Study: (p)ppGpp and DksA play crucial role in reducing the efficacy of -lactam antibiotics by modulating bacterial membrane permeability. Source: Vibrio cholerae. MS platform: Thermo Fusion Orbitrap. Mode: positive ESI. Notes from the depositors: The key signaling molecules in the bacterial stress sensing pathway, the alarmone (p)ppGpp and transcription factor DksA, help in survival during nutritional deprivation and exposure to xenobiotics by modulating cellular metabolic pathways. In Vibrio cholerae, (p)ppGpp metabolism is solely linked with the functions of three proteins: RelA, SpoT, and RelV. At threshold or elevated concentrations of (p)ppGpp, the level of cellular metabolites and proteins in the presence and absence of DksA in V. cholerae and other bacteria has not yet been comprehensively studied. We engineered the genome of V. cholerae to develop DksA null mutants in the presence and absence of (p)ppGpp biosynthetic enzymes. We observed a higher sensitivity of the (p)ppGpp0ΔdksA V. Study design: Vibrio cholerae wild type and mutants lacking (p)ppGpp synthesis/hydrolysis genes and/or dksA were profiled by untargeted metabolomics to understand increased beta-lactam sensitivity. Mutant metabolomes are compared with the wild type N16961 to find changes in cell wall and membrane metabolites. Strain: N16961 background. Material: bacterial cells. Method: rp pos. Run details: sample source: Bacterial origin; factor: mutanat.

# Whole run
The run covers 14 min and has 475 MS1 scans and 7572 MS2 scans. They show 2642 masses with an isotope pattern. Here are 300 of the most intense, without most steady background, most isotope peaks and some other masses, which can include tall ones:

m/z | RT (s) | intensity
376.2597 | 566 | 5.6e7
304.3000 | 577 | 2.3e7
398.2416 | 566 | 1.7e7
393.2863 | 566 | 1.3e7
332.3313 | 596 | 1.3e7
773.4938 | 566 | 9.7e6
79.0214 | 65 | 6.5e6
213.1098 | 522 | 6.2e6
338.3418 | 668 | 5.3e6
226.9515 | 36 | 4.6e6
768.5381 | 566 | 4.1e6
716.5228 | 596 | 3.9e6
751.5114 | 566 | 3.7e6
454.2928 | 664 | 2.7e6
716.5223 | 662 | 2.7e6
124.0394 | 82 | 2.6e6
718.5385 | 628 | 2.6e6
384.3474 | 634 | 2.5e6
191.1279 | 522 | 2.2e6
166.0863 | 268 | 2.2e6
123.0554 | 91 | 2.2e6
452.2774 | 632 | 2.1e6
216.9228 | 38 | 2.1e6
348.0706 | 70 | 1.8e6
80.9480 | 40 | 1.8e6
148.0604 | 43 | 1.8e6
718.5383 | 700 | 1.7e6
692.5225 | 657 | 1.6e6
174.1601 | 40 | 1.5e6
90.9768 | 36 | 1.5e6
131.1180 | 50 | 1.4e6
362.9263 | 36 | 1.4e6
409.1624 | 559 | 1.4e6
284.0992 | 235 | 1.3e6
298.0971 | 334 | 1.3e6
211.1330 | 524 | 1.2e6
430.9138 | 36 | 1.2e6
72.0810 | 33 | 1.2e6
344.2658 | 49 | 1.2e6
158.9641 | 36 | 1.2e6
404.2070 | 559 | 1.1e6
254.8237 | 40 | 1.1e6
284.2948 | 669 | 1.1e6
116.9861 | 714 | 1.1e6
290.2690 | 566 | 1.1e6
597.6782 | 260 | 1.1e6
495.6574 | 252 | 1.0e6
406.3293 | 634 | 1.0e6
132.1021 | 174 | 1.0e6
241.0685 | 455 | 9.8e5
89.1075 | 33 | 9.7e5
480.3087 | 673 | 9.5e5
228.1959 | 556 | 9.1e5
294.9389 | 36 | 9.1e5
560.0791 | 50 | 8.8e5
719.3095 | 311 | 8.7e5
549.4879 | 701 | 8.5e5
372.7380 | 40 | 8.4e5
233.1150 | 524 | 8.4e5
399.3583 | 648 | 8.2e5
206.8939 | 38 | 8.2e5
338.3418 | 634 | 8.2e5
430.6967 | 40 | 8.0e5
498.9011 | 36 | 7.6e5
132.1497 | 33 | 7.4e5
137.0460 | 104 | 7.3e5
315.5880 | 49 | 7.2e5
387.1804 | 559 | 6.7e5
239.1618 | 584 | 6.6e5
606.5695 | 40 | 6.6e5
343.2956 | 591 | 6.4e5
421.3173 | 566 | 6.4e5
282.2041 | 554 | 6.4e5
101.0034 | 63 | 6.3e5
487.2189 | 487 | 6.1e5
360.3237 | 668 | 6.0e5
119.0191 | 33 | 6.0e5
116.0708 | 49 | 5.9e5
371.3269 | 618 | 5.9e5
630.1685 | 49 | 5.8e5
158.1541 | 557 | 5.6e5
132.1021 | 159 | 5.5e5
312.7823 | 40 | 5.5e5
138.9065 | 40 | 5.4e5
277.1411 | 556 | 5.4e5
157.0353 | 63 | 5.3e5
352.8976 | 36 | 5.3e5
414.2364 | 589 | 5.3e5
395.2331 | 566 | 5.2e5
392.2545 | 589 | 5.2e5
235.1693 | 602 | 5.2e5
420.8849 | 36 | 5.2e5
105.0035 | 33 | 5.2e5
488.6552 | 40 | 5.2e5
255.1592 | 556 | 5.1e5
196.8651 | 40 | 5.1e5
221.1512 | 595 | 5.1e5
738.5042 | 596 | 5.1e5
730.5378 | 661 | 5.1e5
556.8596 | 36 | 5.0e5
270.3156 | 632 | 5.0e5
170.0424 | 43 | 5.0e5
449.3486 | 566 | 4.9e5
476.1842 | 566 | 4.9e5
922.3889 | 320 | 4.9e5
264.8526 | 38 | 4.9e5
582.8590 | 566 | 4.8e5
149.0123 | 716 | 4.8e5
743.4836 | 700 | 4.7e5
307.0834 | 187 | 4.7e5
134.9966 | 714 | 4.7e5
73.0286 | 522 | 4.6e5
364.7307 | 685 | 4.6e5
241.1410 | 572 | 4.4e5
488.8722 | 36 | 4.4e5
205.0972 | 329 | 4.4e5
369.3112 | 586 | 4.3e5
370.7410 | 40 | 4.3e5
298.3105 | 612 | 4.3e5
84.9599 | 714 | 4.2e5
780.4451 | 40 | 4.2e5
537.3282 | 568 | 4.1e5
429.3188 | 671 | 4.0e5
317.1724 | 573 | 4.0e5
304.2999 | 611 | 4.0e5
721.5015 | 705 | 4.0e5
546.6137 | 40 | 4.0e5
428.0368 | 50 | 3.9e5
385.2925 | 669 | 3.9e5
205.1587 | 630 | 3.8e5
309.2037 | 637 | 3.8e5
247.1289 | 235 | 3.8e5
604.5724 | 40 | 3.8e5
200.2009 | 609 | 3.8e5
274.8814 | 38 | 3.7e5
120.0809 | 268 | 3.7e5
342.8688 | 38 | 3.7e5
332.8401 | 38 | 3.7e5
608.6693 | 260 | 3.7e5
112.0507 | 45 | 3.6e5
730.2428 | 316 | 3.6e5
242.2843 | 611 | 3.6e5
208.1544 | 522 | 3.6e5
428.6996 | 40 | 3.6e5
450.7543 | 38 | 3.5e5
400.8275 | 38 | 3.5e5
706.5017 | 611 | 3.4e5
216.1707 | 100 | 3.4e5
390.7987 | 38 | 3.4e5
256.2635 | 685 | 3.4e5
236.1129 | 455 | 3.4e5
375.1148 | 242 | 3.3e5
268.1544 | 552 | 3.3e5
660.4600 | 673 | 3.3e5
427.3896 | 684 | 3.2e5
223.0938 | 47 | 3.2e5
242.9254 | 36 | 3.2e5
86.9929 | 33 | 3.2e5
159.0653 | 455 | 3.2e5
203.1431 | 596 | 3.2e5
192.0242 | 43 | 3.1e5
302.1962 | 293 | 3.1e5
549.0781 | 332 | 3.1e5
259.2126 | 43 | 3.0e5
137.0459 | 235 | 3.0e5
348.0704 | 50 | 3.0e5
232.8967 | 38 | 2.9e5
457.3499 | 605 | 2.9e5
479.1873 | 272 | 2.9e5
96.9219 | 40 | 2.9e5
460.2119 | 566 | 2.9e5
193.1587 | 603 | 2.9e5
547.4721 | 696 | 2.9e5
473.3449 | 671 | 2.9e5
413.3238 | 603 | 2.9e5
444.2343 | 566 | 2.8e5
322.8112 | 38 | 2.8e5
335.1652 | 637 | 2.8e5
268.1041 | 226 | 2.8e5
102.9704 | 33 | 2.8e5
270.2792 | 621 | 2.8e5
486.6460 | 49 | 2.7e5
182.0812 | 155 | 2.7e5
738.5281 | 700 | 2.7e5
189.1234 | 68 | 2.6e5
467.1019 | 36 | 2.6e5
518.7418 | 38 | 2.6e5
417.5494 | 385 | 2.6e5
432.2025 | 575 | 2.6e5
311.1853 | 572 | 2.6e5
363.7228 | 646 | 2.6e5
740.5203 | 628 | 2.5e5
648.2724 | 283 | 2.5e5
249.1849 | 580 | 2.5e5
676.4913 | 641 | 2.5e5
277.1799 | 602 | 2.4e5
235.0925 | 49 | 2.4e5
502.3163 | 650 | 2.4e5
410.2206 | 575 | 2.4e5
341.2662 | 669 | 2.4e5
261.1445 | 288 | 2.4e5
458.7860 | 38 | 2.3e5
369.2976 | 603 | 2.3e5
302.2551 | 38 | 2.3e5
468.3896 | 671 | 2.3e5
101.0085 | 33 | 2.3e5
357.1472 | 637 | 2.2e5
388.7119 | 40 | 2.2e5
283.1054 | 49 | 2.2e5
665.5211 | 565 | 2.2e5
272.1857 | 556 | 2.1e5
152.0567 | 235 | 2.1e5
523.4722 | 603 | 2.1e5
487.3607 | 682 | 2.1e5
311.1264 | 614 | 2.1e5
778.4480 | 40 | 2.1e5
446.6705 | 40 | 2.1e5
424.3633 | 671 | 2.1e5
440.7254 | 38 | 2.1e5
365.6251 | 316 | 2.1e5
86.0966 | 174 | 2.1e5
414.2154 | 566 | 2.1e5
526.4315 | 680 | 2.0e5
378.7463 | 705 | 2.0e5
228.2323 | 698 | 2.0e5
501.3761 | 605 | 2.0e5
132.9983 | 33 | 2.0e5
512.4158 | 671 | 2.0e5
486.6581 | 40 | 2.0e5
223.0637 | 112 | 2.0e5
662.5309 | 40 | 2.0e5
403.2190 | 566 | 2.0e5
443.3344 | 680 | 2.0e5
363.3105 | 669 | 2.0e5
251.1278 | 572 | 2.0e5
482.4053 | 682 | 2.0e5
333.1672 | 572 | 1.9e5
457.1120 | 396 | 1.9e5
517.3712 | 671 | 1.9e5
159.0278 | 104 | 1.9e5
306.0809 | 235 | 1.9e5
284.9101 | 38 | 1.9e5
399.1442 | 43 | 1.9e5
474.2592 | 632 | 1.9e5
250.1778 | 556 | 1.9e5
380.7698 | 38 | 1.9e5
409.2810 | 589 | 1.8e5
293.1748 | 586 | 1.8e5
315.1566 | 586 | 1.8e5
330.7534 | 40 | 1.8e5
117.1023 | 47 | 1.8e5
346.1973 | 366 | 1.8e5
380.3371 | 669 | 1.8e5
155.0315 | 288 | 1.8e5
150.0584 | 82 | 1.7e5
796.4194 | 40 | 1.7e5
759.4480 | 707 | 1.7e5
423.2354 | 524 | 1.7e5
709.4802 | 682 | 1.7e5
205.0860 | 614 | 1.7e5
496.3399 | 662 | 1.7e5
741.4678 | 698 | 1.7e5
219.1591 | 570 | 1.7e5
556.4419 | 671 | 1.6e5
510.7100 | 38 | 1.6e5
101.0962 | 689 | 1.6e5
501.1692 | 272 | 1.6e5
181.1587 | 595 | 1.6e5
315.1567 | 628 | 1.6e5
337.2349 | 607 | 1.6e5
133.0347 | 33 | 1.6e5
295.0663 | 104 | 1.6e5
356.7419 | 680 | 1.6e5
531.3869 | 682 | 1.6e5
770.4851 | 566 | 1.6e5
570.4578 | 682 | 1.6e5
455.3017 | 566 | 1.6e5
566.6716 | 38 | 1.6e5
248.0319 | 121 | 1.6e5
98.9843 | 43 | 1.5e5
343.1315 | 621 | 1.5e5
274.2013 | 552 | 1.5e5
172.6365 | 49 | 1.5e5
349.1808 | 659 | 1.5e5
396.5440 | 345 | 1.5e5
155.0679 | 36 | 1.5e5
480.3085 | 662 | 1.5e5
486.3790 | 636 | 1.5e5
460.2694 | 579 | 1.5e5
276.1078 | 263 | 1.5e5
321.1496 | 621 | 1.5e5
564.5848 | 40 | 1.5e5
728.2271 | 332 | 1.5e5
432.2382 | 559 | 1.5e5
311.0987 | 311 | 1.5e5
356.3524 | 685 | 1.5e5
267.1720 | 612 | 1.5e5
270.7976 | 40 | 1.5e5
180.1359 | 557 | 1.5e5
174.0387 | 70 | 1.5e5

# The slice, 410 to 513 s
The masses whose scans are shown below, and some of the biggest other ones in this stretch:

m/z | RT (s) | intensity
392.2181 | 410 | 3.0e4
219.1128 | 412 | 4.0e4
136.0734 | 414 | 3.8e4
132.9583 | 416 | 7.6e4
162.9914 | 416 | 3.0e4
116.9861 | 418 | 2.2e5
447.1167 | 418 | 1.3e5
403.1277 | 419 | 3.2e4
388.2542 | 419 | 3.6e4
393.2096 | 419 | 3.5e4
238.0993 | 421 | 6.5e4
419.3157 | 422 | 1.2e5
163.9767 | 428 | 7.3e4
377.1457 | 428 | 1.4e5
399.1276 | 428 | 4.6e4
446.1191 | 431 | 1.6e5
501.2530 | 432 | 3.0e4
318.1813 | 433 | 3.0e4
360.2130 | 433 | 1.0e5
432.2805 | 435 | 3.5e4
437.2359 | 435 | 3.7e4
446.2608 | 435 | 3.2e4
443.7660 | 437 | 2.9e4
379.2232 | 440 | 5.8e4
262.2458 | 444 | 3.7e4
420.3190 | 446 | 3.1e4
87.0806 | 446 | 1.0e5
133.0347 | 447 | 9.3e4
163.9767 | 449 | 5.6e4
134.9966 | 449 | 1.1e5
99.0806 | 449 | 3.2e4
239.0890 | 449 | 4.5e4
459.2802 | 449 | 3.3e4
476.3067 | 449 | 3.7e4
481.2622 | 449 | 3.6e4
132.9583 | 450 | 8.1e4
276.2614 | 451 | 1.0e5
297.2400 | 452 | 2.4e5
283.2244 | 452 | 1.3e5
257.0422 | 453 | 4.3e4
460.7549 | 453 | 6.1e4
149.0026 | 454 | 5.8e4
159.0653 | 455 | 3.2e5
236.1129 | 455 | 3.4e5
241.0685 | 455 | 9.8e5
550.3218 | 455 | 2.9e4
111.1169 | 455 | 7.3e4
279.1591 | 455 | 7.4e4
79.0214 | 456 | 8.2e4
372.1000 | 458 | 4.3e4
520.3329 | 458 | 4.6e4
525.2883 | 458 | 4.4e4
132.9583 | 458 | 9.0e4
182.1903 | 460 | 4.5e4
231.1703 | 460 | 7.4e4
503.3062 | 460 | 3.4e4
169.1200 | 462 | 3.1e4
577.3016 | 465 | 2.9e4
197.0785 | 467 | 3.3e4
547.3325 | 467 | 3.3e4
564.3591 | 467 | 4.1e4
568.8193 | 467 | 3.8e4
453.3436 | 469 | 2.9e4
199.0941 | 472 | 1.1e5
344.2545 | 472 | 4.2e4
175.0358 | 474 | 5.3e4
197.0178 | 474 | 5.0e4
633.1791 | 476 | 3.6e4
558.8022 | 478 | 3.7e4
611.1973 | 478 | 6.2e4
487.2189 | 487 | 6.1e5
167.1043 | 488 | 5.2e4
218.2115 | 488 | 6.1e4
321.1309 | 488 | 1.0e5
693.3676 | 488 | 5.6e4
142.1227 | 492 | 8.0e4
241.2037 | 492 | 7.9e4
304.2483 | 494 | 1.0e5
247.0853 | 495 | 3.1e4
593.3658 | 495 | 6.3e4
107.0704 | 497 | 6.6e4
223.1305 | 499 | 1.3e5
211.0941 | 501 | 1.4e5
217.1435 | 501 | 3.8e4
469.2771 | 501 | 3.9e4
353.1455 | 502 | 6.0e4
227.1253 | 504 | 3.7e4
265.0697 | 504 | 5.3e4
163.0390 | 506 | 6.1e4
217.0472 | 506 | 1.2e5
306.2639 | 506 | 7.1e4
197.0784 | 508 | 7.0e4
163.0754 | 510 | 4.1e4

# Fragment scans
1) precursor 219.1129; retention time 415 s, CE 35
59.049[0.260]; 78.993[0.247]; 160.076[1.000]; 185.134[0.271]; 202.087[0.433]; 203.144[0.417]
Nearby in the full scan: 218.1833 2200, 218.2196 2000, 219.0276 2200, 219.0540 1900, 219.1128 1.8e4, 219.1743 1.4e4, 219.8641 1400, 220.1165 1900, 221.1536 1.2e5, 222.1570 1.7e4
Likely formula C12H14N2O2 ([M+H]+, ion C12H15N2O2+). The spectrum may be mixed.
Structure candidates for C12H14N2O2 [M+H]+, most likely first:
- 1-Methyltryptophan, Cn1cc(CC(N)C(=O)O)c2ccccc21: 16%
- N-Acetylserotonin, CC(=O)NCCc1c[nH]c2ccc(O)cc12: 4%
- none of these: 80%
Peak assignments:
- 202.087 C12H12NO2+ (loss of NH3)
- 160.076 C10H10NO+ (loss of C2H5NO)
- 59.049 C3H7O+

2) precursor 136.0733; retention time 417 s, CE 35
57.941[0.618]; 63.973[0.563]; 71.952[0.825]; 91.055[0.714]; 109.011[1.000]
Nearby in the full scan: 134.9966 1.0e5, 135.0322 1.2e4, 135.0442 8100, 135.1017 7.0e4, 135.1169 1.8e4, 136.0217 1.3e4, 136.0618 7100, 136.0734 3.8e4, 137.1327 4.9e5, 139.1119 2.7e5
Ion formula C6H11NNaO+; adduct and structure open. Another ion of the same compound would help confirm this.

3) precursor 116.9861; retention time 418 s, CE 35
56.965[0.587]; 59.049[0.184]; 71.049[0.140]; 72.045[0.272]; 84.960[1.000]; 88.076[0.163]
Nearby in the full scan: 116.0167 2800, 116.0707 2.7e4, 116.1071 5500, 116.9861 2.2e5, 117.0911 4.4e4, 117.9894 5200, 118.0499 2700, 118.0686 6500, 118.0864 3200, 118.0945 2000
Likely inorganic or metal-containing ion. This scan alone may not settle the call.

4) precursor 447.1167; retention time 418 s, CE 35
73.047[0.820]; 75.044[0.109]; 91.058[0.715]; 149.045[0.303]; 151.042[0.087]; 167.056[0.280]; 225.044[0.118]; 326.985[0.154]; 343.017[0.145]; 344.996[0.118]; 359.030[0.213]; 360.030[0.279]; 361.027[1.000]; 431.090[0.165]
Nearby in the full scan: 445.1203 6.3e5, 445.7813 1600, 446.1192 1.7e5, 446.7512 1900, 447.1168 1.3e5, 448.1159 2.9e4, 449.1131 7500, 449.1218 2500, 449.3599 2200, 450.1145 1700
Fragments with one fitting formula: 149.045 C5H9O5+.

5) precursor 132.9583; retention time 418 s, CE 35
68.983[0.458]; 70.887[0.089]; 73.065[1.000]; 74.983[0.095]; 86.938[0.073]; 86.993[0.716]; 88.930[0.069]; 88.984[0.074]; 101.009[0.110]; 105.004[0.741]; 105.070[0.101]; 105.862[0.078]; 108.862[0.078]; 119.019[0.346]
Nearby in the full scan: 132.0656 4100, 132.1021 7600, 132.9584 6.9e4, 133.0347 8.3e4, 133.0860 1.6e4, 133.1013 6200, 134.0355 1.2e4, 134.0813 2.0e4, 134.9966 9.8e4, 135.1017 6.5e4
No annotation. The spectrum may be mixed.

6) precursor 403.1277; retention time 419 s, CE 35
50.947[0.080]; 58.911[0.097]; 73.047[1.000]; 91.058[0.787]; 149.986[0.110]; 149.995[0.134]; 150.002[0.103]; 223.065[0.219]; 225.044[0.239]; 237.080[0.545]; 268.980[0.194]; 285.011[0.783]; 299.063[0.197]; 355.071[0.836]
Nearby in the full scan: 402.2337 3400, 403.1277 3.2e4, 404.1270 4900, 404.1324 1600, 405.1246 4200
Likely siloxane background ion.

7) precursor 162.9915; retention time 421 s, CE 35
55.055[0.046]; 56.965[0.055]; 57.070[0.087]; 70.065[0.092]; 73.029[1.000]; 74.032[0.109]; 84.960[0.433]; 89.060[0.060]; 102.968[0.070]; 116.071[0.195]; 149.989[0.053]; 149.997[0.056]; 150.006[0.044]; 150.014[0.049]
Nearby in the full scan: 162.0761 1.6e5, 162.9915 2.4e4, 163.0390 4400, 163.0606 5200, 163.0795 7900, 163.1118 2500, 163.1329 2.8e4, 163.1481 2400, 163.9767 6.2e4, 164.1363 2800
Not annotated. The spectrum may be mixed.

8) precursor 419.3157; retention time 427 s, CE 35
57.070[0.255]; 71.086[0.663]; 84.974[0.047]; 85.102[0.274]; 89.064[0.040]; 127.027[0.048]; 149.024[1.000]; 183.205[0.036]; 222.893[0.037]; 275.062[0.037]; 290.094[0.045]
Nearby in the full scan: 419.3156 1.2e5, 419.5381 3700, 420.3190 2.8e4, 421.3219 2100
Tentative formulas, best first: C26H43O4+ 0.88. The first would be C26H42O4 as [M+H]+. Assuming C26H43O4+: assigned product ions: 149.024 C8H5O3+, 85.102 C6H13+, 71.086 C5H11+, 57.070 C4H9+. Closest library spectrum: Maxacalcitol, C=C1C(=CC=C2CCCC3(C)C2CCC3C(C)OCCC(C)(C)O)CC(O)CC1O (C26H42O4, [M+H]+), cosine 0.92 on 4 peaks; too weak to name it.

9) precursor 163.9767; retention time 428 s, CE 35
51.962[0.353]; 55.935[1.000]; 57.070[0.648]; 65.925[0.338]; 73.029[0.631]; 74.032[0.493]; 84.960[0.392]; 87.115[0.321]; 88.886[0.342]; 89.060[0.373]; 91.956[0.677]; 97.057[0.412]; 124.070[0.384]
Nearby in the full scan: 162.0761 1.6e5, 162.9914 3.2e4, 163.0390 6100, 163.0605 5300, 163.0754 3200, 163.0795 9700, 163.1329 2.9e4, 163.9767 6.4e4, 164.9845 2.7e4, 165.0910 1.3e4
Probably not a sample metabolite as such: iron adduct ion, FeC3H8O4+.

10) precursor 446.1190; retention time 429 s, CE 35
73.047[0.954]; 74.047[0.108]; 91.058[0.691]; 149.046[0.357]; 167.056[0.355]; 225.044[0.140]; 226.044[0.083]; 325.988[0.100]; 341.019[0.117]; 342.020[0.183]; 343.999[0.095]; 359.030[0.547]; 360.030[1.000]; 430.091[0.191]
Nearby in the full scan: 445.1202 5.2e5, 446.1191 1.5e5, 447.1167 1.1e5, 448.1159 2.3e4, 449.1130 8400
Likely siloxane background ion.

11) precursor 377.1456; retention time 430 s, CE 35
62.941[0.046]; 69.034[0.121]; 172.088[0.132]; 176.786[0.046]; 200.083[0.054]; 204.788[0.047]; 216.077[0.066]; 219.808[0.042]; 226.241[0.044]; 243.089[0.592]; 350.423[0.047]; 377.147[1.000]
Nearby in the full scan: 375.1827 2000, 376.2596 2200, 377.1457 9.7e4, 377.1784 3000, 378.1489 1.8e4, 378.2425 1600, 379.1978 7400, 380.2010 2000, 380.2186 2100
Formula C17H20N4O6, ion [M+H]+. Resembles Riboflavin (Cc1cc2nc3c(=O)[nH]c(=O)nc-3n(CC(O)C(O)C(O)CO)c2cc1C) but not peak for peak; possibly an isomer.
Peak assignments:
- 377.147 precursor
- 243.089 C12H11N4O2+
- 216.077 C11H10N3O2+
- 200.083 C11H10N3O+
- 172.088 C10H10N3+
- 69.034 C4H5O+

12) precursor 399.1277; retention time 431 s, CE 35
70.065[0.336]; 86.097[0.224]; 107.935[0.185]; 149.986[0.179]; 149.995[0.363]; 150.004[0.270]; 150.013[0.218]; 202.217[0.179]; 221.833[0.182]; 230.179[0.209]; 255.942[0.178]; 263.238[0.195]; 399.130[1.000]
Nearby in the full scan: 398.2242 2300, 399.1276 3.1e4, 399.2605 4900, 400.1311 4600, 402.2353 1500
Appears at about the same time as scan 11, and together they fit one molecule, C17H20N4O6, as [M+H]+ there and [M+Na]+ here. So this ion is probably C17H20N4NaO6+.

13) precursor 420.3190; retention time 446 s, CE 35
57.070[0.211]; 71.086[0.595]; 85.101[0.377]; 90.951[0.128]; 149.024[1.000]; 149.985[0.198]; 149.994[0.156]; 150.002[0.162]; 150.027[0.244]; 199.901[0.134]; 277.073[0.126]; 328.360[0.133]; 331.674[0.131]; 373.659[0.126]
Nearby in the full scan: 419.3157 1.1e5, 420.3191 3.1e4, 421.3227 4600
[M+H]+ of C26H42O4; a weak lead is Diisononyl phthalate, CC(C)CCCCCCOC(=O)c1ccccc1C(=O)OCCCCCCC(C)C or something close to it. Class: Benzene and substituted derivatives. The selected precursor is its M+1 isotope peak.

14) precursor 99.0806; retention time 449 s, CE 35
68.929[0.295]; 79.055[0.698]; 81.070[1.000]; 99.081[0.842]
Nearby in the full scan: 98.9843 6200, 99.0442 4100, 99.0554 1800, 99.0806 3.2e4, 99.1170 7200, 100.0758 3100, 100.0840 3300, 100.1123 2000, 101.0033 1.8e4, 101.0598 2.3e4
Likely formula C6H10O ([M+H]+, ion C6H11O+).
Structure candidates for C6H10O [M+H]+, most likely first:
- Cyclohexanone, O=C1CCCCC1: 35%
- spiro[2.3]hexan-6-ol, OC1CCC12CC2: 7%
- 1-methyl-2-methylidenecyclobutan-1-ol, C=C1CCC1(C)O: 5%
- none of these: 53%
Peak assignments:
- 99.081 precursor
- 81.070 C6H9+ (loss of H2O)

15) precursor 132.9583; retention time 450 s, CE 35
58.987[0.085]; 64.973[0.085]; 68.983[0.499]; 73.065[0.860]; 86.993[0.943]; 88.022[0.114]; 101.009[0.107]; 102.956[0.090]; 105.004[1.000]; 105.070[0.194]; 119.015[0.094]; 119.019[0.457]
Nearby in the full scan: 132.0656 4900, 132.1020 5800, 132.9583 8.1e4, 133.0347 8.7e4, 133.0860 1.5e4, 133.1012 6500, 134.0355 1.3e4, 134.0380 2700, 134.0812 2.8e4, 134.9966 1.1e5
No annotation. The spectrum may be mixed.

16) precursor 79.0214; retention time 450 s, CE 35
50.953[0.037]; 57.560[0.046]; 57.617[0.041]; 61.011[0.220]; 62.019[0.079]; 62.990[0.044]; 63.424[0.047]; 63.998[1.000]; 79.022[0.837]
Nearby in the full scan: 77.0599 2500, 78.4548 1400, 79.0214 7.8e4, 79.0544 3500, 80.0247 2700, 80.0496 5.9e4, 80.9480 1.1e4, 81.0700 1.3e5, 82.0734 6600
C2H6OS, seen as [M+H]+; assigned to Dimethyl sulfoxide, C[S+](C)[O-].
Structure candidates for C2H6OS [M+H]+, most likely first:
- Dimethyl sulfoxide, C[S+](C)[O-]: 90%
- none of these: 10%
Peak assignments:
- 79.022 precursor
- 62.990 CH3OS+ (loss of CH4)
- 61.011 C2H5S+ (loss of H2O)

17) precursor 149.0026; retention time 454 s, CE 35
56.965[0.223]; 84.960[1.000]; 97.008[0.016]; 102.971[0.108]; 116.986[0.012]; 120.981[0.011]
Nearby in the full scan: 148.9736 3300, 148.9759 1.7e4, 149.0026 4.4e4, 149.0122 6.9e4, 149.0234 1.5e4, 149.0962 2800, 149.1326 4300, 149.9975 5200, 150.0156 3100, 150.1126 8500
Likely inorganic or metal-containing ion. The spectrum may be mixed.

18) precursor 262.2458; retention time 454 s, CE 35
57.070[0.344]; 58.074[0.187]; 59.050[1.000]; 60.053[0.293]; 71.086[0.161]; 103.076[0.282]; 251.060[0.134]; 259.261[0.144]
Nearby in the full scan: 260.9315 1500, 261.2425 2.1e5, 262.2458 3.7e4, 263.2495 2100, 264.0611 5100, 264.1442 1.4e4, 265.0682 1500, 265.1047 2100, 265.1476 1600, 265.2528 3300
Likely formula C15H32O3 ([M+H]+, ion C15H33O3+). Class: Organooxygen compounds. The selected precursor is its M+1 isotope peak.

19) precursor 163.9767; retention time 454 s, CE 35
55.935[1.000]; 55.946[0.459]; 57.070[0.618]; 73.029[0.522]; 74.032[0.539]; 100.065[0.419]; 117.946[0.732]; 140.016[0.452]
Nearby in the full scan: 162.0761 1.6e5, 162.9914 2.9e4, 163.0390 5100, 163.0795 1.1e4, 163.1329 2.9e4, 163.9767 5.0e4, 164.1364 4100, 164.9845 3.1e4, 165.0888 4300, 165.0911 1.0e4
Probably not a sample metabolite as such: iron adduct ion, FeC3H8O4+. This scan alone may not settle the call.

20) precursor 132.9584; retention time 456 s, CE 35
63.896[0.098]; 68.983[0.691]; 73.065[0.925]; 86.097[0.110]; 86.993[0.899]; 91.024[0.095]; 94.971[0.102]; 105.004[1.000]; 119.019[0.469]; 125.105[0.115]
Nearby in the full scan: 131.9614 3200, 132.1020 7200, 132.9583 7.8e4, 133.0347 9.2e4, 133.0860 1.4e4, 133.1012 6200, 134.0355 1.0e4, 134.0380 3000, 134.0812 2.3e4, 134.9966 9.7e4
No confident match or formula. The spectrum may be mixed.

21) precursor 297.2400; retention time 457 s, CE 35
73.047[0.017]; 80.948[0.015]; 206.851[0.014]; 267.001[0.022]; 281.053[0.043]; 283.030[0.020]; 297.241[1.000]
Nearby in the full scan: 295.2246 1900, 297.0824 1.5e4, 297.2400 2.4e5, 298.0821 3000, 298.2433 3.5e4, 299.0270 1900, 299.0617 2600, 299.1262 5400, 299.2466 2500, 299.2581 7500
Ion formula C16H34NaO3+; adduct and structure open. Another ion of the same compound would help confirm this.

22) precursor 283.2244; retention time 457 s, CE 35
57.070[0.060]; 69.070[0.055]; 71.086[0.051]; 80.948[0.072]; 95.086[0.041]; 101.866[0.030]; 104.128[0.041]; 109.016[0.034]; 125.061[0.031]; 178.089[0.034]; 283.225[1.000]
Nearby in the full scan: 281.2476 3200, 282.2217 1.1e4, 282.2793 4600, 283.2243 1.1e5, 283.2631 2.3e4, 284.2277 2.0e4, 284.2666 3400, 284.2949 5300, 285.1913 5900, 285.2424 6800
Ion formula C15H32NaO3+; adduct and structure open. Another ion of the same compound would help confirm this.

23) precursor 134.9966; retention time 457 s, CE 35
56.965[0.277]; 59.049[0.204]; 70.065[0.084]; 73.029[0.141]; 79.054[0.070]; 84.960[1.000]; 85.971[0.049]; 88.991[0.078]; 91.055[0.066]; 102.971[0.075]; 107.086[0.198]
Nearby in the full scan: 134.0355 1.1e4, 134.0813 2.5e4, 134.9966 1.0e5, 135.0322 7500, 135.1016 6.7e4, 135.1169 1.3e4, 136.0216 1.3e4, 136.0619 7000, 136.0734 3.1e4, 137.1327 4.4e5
Probably not a sample metabolite as such: calcium adduct ion, CaC2H7O4+. The spectrum may be mixed.

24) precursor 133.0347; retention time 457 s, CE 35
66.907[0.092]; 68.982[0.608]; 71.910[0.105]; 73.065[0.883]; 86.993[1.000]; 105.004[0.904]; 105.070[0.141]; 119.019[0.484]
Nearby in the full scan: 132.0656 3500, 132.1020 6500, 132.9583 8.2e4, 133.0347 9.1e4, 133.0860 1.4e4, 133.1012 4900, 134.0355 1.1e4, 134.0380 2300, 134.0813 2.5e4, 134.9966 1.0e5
Probably not a sample metabolite as such: magnesium adduct ion, MgC3H9O4+. The spectrum may be mixed.

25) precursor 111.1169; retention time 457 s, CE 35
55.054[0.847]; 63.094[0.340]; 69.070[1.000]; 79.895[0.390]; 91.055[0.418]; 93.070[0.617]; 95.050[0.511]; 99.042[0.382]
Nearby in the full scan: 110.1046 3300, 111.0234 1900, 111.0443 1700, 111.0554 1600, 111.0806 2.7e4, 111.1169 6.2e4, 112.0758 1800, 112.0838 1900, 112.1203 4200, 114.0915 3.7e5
Ion formula C8H15+; adduct and structure open.

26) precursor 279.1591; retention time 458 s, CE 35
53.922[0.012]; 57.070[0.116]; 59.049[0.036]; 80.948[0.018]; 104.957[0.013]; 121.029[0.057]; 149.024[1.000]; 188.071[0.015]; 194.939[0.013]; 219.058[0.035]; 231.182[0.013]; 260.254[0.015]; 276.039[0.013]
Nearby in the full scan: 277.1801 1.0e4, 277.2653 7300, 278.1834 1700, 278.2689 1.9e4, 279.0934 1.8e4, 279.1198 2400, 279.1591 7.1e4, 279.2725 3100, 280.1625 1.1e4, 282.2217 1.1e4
[M+H]+ of C16H22O4; probably Dibutyl phthalate, CCCCOC(=O)c1ccccc1C(=O)OCCCC or a near isomer. Class: Benzene and substituted derivatives.
Peak assignments:
- 149.024 C8H5O3+
- 121.029 C7H5O2+
- 57.070 C4H9+

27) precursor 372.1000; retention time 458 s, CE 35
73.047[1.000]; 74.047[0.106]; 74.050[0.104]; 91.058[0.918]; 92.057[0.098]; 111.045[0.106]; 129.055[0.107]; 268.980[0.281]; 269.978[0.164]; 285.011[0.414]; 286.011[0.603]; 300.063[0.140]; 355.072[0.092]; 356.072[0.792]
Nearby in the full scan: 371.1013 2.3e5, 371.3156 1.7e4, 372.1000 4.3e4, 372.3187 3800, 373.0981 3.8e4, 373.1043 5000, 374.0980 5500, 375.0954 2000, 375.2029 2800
Fragments with one fitting formula: 129.055 C6H9O3+, 111.045 C6H7O2+.

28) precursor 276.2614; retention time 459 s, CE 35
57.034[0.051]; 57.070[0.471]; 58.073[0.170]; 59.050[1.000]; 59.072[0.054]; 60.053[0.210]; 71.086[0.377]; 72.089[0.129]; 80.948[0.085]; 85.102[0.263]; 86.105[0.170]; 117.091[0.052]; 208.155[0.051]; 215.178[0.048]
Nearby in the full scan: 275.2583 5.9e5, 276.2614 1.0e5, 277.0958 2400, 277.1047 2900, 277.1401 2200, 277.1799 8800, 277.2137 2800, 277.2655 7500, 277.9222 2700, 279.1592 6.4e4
Likely formula C16H34O3 ([M+H]+, ion C16H35O3+). The selected precursor is its M+1 isotope peak.

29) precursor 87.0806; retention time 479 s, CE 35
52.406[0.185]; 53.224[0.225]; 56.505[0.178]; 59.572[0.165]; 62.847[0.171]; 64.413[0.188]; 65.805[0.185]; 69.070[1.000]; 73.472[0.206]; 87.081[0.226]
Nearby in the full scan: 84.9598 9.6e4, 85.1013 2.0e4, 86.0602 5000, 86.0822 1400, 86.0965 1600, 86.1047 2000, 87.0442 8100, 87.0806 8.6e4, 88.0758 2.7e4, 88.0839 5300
Ion formula C5H11O+; adduct and structure open. This scan alone may not settle the call. Much of the strong signal is not assigned to this ion.

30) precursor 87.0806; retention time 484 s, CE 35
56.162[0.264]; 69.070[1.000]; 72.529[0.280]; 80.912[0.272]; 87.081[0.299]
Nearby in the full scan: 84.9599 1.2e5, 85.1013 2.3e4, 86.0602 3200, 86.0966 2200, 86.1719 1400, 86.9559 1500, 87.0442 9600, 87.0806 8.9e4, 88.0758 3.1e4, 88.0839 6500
Likely formula C5H10O ([M+H]+, ion C5H11O+).
Structure candidates for C5H10O [M+H]+, most likely first:
- Cyclopentanol, OC1CCCC1: 16%
- Methyl isopropyl ketone, CC(=O)C(C)C: 6%
- 2-methyl-3-buten-2-ol, C=CC(C)(C)O: 5%
- 2-methylbutanal, CCC(C)C=O: 4%
- Pentanal, CCCCC=O: 4%
- none of these: 65%
Peak assignments:
- 87.081 precursor
- 69.070 C5H9+ (loss of H2O)

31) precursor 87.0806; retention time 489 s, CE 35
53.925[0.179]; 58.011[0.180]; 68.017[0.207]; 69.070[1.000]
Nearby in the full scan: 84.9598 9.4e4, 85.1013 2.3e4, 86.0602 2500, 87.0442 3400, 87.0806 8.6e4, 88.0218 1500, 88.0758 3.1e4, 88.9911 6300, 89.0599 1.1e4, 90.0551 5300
Likely formula C5H10O ([M+H]+, ion C5H11O+).
Structure candidates for C5H10O [M+H]+, most likely first:
- Cyclopentanol, OC1CCCC1: 33%
- 2-methyl-3-buten-2-ol, C=CC(C)(C)O: 7%
- 2-Methyltetrahydrofuran, CC1CCCO1: 6%
- none of these: 54%
Peak assignments:
- 69.070 C5H9+ (loss of H2O)

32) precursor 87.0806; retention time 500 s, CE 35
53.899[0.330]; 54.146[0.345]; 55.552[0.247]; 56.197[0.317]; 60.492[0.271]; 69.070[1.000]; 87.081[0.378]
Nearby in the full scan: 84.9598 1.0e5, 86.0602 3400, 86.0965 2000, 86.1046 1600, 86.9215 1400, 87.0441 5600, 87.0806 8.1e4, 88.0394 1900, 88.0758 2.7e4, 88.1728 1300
Ion formula C5H11O+; adduct and structure open. This scan alone may not settle the call. Much of the strong signal is not assigned to this ion.

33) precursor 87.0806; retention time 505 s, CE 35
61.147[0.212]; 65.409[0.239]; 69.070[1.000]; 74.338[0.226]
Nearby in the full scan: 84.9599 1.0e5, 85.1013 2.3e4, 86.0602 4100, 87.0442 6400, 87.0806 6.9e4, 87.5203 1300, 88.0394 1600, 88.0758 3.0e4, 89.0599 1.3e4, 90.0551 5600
Ion formula C5H11O+; adduct and structure open. This scan alone may not settle the call.
Structure candidates for C5H10O [M+H]+, most likely first:
- Cyclopentanol, OC1CCCC1: 13%
- 2-methyl-3-buten-2-ol, C=CC(C)(C)O: 6%
- 2-Methyltetrahydrofuran, CC1CCCO1: 3%
- none of these: 78%
Peak assignments:
- 69.070 C5H9+ (loss of H2O)

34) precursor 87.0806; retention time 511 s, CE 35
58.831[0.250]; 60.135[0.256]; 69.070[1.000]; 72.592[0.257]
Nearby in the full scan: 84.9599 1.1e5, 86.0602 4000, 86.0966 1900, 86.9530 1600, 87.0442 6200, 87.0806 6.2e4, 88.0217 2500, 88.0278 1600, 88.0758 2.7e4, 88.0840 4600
Ion formula C5H11O+; adduct and structure open. This scan alone may not settle the call.
Structure candidates for C5H10O [M+H]+, most likely first:
- Cyclopentanol, OC1CCCC1: 13%
- 2-methyl-3-buten-2-ol, C=CC(C)(C)O: 4%
- none of these: 83%
Peak assignments:
- 69.070 C5H9+ (loss of H2O)

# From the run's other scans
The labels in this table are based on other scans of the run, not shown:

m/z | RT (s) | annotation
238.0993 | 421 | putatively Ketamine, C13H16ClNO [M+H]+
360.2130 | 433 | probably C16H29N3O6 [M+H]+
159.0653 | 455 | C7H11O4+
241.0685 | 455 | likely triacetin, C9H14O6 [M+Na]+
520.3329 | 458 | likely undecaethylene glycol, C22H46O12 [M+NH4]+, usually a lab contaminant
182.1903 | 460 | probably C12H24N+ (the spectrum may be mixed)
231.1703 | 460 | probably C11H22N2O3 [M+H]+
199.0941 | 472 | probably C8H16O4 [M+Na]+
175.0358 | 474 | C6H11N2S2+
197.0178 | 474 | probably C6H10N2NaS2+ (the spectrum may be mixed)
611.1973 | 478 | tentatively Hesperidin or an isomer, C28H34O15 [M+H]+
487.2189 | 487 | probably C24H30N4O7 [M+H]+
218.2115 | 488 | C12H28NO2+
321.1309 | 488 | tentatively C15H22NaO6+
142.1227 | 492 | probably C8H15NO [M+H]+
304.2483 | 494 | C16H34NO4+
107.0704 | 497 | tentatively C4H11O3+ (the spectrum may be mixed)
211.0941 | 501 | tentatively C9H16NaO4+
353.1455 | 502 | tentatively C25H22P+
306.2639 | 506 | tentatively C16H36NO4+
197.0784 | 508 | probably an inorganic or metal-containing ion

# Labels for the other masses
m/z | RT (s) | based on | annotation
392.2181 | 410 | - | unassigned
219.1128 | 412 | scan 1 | probably C12H14N2O2 [M+H]+ (the spectrum may be mixed)
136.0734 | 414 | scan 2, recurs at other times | probably C6H11NNaO+ (perhaps background, or a peak's tail)
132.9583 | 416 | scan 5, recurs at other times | unassigned (perhaps background, or a peak's tail)
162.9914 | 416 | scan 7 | unassigned
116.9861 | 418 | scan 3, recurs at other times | probably an inorganic or metal-containing ion (perhaps background, or a peak's tail)
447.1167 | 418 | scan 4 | unassigned
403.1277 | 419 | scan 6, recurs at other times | probably a siloxane background ion (perhaps background, or a peak's tail)
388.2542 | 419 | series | likely an ethoxylated polymer, in a series with steps of C2H4O
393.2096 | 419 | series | likely an ethoxylated polymer, in a series with steps of C2H4O
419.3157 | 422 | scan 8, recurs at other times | unassigned (perhaps background, or a peak's tail)
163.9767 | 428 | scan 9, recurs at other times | probably an iron adduct ion (perhaps background, or a peak's tail)
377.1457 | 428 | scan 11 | tentatively Riboflavin or an isomer, C17H20N4O6 [M+H]+
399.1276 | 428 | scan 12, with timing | probably [M+Na]+ of the molecule that gives 377.1457 (tentatively Riboflavin or an isomer)
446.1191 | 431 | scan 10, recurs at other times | probably a siloxane background ion (perhaps background, or a peak's tail)
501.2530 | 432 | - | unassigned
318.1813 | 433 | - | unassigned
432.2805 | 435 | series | likely an ethoxylated polymer, in a series with steps of C2H4O
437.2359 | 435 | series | likely an ethoxylated polymer, in a series with steps of C2H4O
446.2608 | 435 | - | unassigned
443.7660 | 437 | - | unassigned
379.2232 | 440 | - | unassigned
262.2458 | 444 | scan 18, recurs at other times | perhaps an isotope peak of C15H33O3+ (perhaps background, or a peak's tail)
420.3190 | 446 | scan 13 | perhaps an isotope peak of C26H43O4+
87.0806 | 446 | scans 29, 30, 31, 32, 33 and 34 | probably C5H10O [M+H]+
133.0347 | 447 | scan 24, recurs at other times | probably a magnesium adduct ion (perhaps background, or a peak's tail)
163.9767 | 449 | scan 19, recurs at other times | probably an iron adduct ion (perhaps background, or a peak's tail)
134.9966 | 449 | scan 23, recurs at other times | probably a calcium adduct ion (perhaps background, or a peak's tail)
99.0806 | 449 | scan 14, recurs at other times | probably C6H10O [M+H]+ (perhaps background, or a peak's tail)
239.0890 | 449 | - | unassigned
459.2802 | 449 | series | likely an ethoxylated polymer, in a series with steps of C2H4O
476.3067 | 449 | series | likely an ethoxylated polymer, in a series with steps of C2H4O
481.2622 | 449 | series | likely an ethoxylated polymer, in a series with steps of C2H4O
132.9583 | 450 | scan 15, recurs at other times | unassigned (perhaps background, or a peak's tail)
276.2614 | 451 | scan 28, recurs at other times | perhaps an isotope peak of C16H35O3+ (perhaps background, or a peak's tail)
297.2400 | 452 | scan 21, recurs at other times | probably C16H34NaO3+ (perhaps background, or a peak's tail)
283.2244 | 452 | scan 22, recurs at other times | probably C15H32NaO3+ (perhaps background, or a peak's tail)
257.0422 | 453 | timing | probably [M+K]+ of the molecule that gives 241.0685 (likely triacetin)
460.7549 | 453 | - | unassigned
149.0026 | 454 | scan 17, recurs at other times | probably an inorganic or metal-containing ion (perhaps background, or a peak's tail)
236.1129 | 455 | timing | probably [M+NH4]+ of the molecule that gives 241.0685 (likely triacetin)
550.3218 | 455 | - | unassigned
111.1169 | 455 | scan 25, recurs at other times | probably C8H15+ (perhaps background, or a peak's tail)
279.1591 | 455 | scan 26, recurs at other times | likely Dibutyl phthalate or an isomer, C16H22O4 [M+H]+, usually a lab contaminant (perhaps background, or a peak's tail)
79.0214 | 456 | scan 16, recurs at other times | Dimethyl sulfoxide, C2H6OS [M+H]+, usually a lab contaminant (perhaps background, or a peak's tail)
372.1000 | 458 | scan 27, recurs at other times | unassigned (perhaps background, or a peak's tail)
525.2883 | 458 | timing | probably [M+Na]+ of the molecule that gives 520.3329 (likely undecaethylene glycol), usually a lab contaminant
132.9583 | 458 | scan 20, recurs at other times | unassigned (perhaps background, or a peak's tail)
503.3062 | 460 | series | likely an ethoxylated polymer, in a series with steps of C2H4O
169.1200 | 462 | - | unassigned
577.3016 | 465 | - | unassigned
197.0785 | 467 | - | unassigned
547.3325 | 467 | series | likely an ethoxylated polymer, in a series with steps of C2H4O
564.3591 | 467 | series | likely an ethoxylated polymer, in a series with steps of C2H4O
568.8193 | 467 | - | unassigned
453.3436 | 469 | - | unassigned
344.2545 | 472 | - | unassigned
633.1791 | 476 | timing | probably [M+Na]+ of the molecule that gives 611.1973 (tentatively Hesperidin or an isomer)
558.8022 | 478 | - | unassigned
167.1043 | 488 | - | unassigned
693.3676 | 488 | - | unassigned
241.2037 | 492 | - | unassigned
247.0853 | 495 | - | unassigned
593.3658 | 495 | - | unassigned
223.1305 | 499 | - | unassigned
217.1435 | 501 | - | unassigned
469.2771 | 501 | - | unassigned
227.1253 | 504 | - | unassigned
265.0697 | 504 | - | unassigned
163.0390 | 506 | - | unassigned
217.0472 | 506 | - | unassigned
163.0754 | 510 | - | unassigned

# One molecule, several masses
- At 428 s, 2 masses probably come from one molecule, tentatively Riboflavin or an isomer (C17H20N4O6): 377.1457 [M+H]+ and 399.1276 [M+Na]+.
- At 455 s, 3 masses probably come from one molecule, likely triacetin (C9H14O6): 241.0685 [M+Na]+, 236.1129 [M+NH4]+ and 257.0422 [M+K]+.
- At 458 s, 2 masses probably come from one molecule, likely undecaethylene glycol (C22H46O12), usually a lab contaminant: 520.3329 [M+NH4]+ and 525.2883 [M+Na]+.
- At 478 s, 2 masses probably come from one molecule, tentatively Hesperidin or an isomer (C28H34O15): 611.1973 [M+H]+ and 633.1791 [M+Na]+.